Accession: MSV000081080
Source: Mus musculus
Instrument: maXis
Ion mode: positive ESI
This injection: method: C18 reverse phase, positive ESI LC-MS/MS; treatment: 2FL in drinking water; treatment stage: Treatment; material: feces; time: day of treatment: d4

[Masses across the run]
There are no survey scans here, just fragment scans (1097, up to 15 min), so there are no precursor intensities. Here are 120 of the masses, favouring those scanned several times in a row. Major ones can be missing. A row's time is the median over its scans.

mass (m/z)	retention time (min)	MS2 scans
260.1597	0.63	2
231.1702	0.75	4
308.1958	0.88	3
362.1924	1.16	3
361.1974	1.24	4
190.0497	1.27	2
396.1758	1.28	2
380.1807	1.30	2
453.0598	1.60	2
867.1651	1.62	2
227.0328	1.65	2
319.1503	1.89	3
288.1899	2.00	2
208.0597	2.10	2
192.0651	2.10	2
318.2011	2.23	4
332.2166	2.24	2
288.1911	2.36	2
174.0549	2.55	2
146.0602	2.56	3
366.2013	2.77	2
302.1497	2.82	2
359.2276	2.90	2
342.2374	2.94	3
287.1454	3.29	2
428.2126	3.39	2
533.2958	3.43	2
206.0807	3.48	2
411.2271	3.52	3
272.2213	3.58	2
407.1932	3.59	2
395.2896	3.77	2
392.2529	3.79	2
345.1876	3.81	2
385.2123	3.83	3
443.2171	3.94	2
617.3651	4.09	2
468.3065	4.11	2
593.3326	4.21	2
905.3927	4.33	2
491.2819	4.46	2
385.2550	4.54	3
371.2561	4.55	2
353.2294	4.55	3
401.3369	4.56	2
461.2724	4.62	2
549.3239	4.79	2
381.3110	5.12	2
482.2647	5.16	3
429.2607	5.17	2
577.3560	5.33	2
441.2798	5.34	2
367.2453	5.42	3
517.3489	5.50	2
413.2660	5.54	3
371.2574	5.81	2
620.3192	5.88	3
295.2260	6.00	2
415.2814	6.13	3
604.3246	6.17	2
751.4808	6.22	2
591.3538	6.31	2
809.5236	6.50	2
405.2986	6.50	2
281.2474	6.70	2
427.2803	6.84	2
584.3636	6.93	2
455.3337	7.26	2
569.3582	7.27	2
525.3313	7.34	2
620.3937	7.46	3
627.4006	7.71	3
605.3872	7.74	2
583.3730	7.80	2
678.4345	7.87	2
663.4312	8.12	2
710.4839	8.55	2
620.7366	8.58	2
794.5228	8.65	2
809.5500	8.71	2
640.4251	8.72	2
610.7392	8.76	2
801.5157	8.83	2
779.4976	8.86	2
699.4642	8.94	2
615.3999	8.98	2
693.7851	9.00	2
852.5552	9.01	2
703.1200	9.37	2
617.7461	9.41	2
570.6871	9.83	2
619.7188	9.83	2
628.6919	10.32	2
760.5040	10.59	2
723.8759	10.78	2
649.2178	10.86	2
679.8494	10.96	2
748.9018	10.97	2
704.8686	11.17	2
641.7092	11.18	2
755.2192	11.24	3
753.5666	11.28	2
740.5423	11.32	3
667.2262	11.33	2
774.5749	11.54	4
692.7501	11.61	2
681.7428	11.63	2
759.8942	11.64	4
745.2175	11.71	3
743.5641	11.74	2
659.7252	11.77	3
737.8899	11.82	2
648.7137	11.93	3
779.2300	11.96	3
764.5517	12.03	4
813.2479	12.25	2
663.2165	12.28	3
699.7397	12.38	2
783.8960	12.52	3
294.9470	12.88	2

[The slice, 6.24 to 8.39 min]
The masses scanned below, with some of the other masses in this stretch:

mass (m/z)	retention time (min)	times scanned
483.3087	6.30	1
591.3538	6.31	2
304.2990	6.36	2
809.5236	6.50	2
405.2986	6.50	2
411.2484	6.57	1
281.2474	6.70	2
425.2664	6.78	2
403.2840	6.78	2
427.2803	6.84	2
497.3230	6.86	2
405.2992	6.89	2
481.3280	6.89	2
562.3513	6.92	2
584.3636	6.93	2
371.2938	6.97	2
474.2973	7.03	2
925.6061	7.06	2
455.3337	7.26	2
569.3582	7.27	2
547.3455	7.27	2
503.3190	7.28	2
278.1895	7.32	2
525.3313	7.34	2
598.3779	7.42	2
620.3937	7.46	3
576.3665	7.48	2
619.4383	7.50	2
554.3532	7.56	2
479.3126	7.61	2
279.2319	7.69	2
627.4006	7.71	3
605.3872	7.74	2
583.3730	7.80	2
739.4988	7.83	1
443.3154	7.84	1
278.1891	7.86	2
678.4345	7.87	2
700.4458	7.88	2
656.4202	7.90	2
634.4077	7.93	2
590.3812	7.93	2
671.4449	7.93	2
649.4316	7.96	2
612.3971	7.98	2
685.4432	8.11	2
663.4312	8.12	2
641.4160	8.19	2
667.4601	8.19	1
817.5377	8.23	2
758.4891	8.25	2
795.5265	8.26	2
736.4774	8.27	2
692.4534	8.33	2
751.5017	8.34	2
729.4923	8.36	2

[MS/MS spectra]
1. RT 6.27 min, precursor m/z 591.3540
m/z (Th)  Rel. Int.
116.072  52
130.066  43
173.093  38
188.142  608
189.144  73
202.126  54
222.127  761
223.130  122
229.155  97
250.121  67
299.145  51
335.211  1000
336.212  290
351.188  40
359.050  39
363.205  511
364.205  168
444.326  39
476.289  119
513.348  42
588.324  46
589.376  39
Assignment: Best ion formula, uncertain: C34H47N4O5+. Estimated probability 0.63.
Peak assignments: m/z 130.066 C9H8N+; m/z 188.142 C13H18N+; m/z 222.127 C16H16N+; m/z 229.155 C11H21N2O3+; m/z 299.145 C22H19O+; m/z 335.211 C22H27N2O+; m/z 476.289 C29H38N3O3+

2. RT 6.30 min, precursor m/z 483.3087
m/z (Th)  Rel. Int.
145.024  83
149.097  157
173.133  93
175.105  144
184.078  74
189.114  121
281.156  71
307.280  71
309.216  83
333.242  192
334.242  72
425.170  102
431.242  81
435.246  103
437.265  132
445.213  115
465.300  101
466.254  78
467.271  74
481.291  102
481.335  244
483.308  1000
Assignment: Precursor loses H2O to 465.300, C2H6O to 437.265. Low-mass fragments fit 173.133 C13H17+. No formula scored well. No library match.

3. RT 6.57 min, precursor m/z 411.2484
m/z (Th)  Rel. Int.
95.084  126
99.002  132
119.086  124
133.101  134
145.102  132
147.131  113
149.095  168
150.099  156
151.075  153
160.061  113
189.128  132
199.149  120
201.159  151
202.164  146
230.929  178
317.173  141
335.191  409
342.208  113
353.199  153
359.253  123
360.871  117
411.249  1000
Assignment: Low-mass fragments fit 145.102 C11H13+, 133.101 C10H13+, 119.086 C9H11+. No formula scored well. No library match.

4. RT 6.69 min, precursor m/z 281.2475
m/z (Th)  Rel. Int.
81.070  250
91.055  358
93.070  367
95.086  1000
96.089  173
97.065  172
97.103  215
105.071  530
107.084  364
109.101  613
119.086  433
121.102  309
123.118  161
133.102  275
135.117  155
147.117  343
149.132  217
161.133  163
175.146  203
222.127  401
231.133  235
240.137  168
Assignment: A weak lead: FA 18:2, C18H32O2, [M+H]+. Estimated probability 0.55.
Peak assignments: m/z 81.070 C6H9+; m/z 91.055 C7H7+; m/z 93.070 C7H9+; m/z 95.086 C7H11+; m/z 97.065 C6H9O+; m/z 105.071 C8H9+; m/z 107.084 C8H11+; m/z 109.101 C8H13+; m/z 119.086 C9H11+; m/z 121.102 C9H13+; m/z 123.118 C9H15+; m/z 133.102 C10H13+; m/z 135.117 C10H15+; m/z 147.117 C11H15+; m/z 149.132 C11H17+

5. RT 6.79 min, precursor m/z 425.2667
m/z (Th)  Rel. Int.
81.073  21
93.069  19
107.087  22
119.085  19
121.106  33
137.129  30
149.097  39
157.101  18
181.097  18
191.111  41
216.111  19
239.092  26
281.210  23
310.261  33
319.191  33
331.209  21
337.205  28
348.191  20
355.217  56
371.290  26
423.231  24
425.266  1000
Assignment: Best ion formula, uncertain: C25H38NaO4+. This scan alone may not settle the call.

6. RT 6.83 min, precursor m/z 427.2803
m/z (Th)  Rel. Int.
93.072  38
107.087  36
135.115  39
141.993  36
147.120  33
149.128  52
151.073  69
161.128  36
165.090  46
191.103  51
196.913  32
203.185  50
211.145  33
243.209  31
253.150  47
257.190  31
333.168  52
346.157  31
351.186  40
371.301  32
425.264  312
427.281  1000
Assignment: Ion formula C25H40NaO4+; adduct and structure open. This ion alone may not settle the call.

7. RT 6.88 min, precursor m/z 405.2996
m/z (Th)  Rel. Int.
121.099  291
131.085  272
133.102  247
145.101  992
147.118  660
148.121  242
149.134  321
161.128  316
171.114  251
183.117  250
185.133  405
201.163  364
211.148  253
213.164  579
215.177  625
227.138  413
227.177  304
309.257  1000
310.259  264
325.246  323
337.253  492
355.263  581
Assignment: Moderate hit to methyl (3alpha)-3-hydroxy-12-oxocholan-24-oate, COC(=O)CCC(C)C1CCC2C3CCC4CC(O)CCC4(C)C3CC(=O)C12C; C25H40O4 as [M+H]+. The formula is firmer than the structure.
Peak assignments: m/z 131.085 C10H11+; m/z 133.102 C10H13+; m/z 145.101 C11H13+; m/z 147.118 C11H15+; m/z 185.133 C14H17+; m/z 201.163 C15H21+; m/z 213.164 C16H21+; m/z 309.257 C23H33+; m/z 337.253 C24H33O+; m/z 355.263 C24H35O2+

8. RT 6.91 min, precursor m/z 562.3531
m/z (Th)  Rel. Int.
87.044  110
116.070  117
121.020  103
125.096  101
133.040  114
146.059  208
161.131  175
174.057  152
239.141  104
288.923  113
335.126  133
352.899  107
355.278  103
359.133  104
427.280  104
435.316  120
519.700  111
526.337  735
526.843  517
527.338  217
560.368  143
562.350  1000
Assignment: Low-mass fragments fit 116.070 C5H10NO2+, 87.044 C4H7O2+. No formula scored well. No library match.

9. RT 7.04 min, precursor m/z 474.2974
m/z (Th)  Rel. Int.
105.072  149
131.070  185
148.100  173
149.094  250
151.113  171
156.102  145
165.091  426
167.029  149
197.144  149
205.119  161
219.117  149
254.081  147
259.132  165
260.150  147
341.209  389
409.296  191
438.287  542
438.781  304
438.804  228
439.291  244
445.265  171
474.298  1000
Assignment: Low-mass fragments fit 151.113 C10H15O+. No formula scored well. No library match.

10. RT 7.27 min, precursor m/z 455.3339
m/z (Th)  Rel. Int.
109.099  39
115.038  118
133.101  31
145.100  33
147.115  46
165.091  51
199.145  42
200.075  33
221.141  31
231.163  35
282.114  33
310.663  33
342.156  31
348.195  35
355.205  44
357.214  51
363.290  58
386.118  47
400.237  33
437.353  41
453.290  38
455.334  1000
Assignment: Best ion formula, uncertain: C24H48NaO6+.

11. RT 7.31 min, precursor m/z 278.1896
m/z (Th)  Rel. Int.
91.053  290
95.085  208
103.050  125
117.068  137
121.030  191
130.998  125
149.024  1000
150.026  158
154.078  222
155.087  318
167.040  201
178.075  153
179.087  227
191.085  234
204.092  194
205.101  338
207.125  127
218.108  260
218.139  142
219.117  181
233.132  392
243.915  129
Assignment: Ion formula C20H24N+; adduct and structure open. Much of the strong signal is not assigned to this ion.

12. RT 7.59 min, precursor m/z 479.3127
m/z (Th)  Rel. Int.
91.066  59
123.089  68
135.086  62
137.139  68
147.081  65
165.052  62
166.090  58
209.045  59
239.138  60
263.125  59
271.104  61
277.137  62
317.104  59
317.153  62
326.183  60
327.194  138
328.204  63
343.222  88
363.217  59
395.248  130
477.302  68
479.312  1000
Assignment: Best ion formula, uncertain: C29H44NaO4+. This scan alone may not settle the call.

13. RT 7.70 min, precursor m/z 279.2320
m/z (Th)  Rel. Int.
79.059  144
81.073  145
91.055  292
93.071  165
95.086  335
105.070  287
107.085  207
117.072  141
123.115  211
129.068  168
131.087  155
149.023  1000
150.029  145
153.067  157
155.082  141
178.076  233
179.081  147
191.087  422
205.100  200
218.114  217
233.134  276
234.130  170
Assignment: Best ion formula, uncertain: C18H31O2+. Much of the strong signal is not assigned to this ion.

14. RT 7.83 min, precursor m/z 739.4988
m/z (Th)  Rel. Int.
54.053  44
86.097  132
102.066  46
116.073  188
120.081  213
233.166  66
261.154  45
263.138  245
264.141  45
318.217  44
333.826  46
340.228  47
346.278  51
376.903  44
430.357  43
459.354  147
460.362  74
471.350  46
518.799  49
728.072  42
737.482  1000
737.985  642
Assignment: Low-mass fragments fit 120.081 C8H10N+, 86.097 C5H12N+. Possible markers: 120.081 (phenylalanine immonium). No formula scored well. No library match.

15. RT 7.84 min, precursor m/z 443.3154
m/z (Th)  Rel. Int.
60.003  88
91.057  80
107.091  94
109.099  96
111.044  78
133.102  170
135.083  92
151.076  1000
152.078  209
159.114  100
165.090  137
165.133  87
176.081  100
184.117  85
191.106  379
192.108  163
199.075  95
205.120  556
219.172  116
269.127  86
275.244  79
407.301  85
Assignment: Best ion formula, uncertain: C28H43O4+. Estimated probability 0.80.
Peak assignments: m/z 111.044 C6H7O2+; m/z 151.076 C9H11O2+; m/z 165.090 C10H13O2+; m/z 191.106 C12H15O2+; m/z 199.075 C13H11O2+; m/z 205.120 C13H17O2+

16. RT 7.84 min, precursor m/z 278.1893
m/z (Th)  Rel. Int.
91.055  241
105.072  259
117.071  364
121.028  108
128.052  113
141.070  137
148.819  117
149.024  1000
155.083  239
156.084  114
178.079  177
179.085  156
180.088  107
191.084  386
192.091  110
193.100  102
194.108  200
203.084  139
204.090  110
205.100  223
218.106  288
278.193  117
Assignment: Ion formula C20H24N+; adduct and structure open. Much of the strong signal is not assigned to this ion.

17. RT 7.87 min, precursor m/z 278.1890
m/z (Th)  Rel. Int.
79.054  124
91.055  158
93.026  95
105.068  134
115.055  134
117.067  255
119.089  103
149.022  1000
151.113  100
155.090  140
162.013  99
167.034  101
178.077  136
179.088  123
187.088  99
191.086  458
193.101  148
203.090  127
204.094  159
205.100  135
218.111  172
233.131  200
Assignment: Ion formula C20H24N+; adduct and structure open. Much of the strong signal is not assigned to this ion.

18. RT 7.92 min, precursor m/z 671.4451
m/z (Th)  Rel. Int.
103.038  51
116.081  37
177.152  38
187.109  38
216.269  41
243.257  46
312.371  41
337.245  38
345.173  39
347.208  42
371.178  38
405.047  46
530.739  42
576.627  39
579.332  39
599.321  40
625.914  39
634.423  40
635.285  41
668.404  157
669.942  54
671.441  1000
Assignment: Low-mass fragments fit 116.081 C4H10N3O+, 103.038 C4H7O3+. No formula scored well. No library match.

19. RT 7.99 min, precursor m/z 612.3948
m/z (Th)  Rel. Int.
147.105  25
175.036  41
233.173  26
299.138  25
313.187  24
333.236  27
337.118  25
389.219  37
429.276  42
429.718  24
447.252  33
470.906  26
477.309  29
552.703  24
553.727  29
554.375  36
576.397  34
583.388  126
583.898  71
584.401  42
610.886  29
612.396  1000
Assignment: Precursor loses CO to 584.401. No formula scored well. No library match.

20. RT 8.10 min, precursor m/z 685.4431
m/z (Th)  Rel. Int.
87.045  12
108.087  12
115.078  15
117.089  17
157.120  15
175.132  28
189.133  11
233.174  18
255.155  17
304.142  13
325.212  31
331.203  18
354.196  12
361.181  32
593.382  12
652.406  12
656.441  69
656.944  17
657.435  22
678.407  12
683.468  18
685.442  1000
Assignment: Low-mass fragments fit 87.045 C4H7O2+. No formula scored well. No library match.

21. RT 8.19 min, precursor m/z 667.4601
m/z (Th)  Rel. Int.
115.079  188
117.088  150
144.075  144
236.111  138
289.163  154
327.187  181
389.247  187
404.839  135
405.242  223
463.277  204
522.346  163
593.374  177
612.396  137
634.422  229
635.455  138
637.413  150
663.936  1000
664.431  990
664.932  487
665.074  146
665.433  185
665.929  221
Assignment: Low-mass fragments fit 144.075 C5H10N3O2+. No formula scored well. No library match.

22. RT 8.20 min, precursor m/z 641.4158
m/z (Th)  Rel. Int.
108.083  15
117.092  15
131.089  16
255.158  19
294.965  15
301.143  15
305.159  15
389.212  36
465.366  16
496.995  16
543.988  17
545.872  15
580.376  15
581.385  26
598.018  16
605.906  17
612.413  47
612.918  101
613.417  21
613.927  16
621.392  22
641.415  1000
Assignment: Low-mass fragments fit 117.092 C6H13O2+. No formula scored well. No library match.

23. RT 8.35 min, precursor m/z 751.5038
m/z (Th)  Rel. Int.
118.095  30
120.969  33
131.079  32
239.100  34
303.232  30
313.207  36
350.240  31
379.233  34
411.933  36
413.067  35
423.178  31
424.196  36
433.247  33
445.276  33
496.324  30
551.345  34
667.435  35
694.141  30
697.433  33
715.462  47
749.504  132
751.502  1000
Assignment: No formula scored well. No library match.

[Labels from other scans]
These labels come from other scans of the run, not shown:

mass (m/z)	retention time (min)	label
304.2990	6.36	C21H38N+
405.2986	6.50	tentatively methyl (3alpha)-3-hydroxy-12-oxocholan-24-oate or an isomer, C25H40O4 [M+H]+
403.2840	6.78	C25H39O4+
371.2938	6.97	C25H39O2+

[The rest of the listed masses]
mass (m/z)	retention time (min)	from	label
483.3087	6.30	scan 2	unassigned
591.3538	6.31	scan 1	tentatively C34H47N4O5+
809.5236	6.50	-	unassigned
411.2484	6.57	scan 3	unassigned
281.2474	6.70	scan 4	tentatively FA 18:2, C18H32O2 [M+H]+
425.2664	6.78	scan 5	tentatively C25H38NaO4+
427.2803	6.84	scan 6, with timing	probably [M+Na]+ of the molecule that gives 405.2992 (C25H40O4)
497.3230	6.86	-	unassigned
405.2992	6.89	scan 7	tentatively methyl (3alpha)-3-hydroxy-12-oxocholan-24-oate or an isomer, C25H40O4 [M+H]+
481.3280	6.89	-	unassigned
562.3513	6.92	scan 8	unassigned
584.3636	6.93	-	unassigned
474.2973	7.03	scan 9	unassigned
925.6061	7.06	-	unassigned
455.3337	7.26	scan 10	tentatively C24H48NaO6+
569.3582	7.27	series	probably an ethoxylated polymer, in a series 44.026 Da apart in neutral mass
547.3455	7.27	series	probably an ethoxylated polymer, in a series 44.026 Da apart in neutral mass
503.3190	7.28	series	probably an ethoxylated polymer, in a series 44.026 Da apart in neutral mass
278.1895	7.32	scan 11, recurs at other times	probably C20H24N+ (the spectrum may be mixed) (perhaps background, or a peak's tail)
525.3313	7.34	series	probably an ethoxylated polymer, in a series 44.026 Da apart in neutral mass
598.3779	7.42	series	probably an ethoxylated polymer, in a series 44.026 Da apart in neutral mass
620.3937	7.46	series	probably an ethoxylated polymer, in a series 44.026 Da apart in neutral mass
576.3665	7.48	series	probably an ethoxylated polymer, in a series 44.026 Da apart in neutral mass
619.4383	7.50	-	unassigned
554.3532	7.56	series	probably an ethoxylated polymer, in a series 44.026 Da apart in neutral mass
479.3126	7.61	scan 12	tentatively C29H44NaO4+
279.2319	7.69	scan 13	tentatively C18H31O2+ (the spectrum may be mixed)
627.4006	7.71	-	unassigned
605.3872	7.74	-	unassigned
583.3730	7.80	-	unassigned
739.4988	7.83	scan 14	unassigned
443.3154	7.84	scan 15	tentatively C28H43O4+
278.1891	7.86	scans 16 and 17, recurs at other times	probably C20H24N+ (the spectrum may be mixed) (perhaps background, or a peak's tail)
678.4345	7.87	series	probably an ethoxylated polymer, in a series 44.026 Da apart in neutral mass
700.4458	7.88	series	probably an ethoxylated polymer, in a series 44.026 Da apart in neutral mass
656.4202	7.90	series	probably an ethoxylated polymer, in a series 44.026 Da apart in neutral mass
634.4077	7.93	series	probably an ethoxylated polymer, in a series 44.026 Da apart in neutral mass
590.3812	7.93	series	probably an ethoxylated polymer, in a series 44.026 Da apart in neutral mass
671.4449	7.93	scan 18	unassigned
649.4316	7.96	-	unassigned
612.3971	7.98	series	probably an ethoxylated polymer, in a series 44.026 Da apart in neutral mass
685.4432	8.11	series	probably an ethoxylated polymer, in a series 44.026 Da apart in neutral mass
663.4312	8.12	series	probably an ethoxylated polymer, in a series 44.026 Da apart in neutral mass
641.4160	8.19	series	probably an ethoxylated polymer, in a series 44.026 Da apart in neutral mass
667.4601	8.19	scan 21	unassigned
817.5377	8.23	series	probably an ethoxylated polymer, in a series 44.026 Da apart in neutral mass
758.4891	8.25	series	probably an ethoxylated polymer, in a series 44.026 Da apart in neutral mass
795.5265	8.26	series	probably an ethoxylated polymer, in a series 44.026 Da apart in neutral mass
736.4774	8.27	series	probably an ethoxylated polymer, in a series 44.026 Da apart in neutral mass
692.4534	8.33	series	probably an ethoxylated polymer, in a series 44.026 Da apart in neutral mass
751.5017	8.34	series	probably an ethoxylated polymer, in a series 44.026 Da apart in neutral mass
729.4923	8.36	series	probably an ethoxylated polymer, in a series 44.026 Da apart in neutral mass

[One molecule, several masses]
- At 6.89 min, 2 masses probably come from one molecule, tentatively methyl (3alpha)-3-hydroxy-12-oxocholan-24-oate or an isomer (C25H40O4): 405.2992 [M+H]+ and 427.2803 [M+Na]+.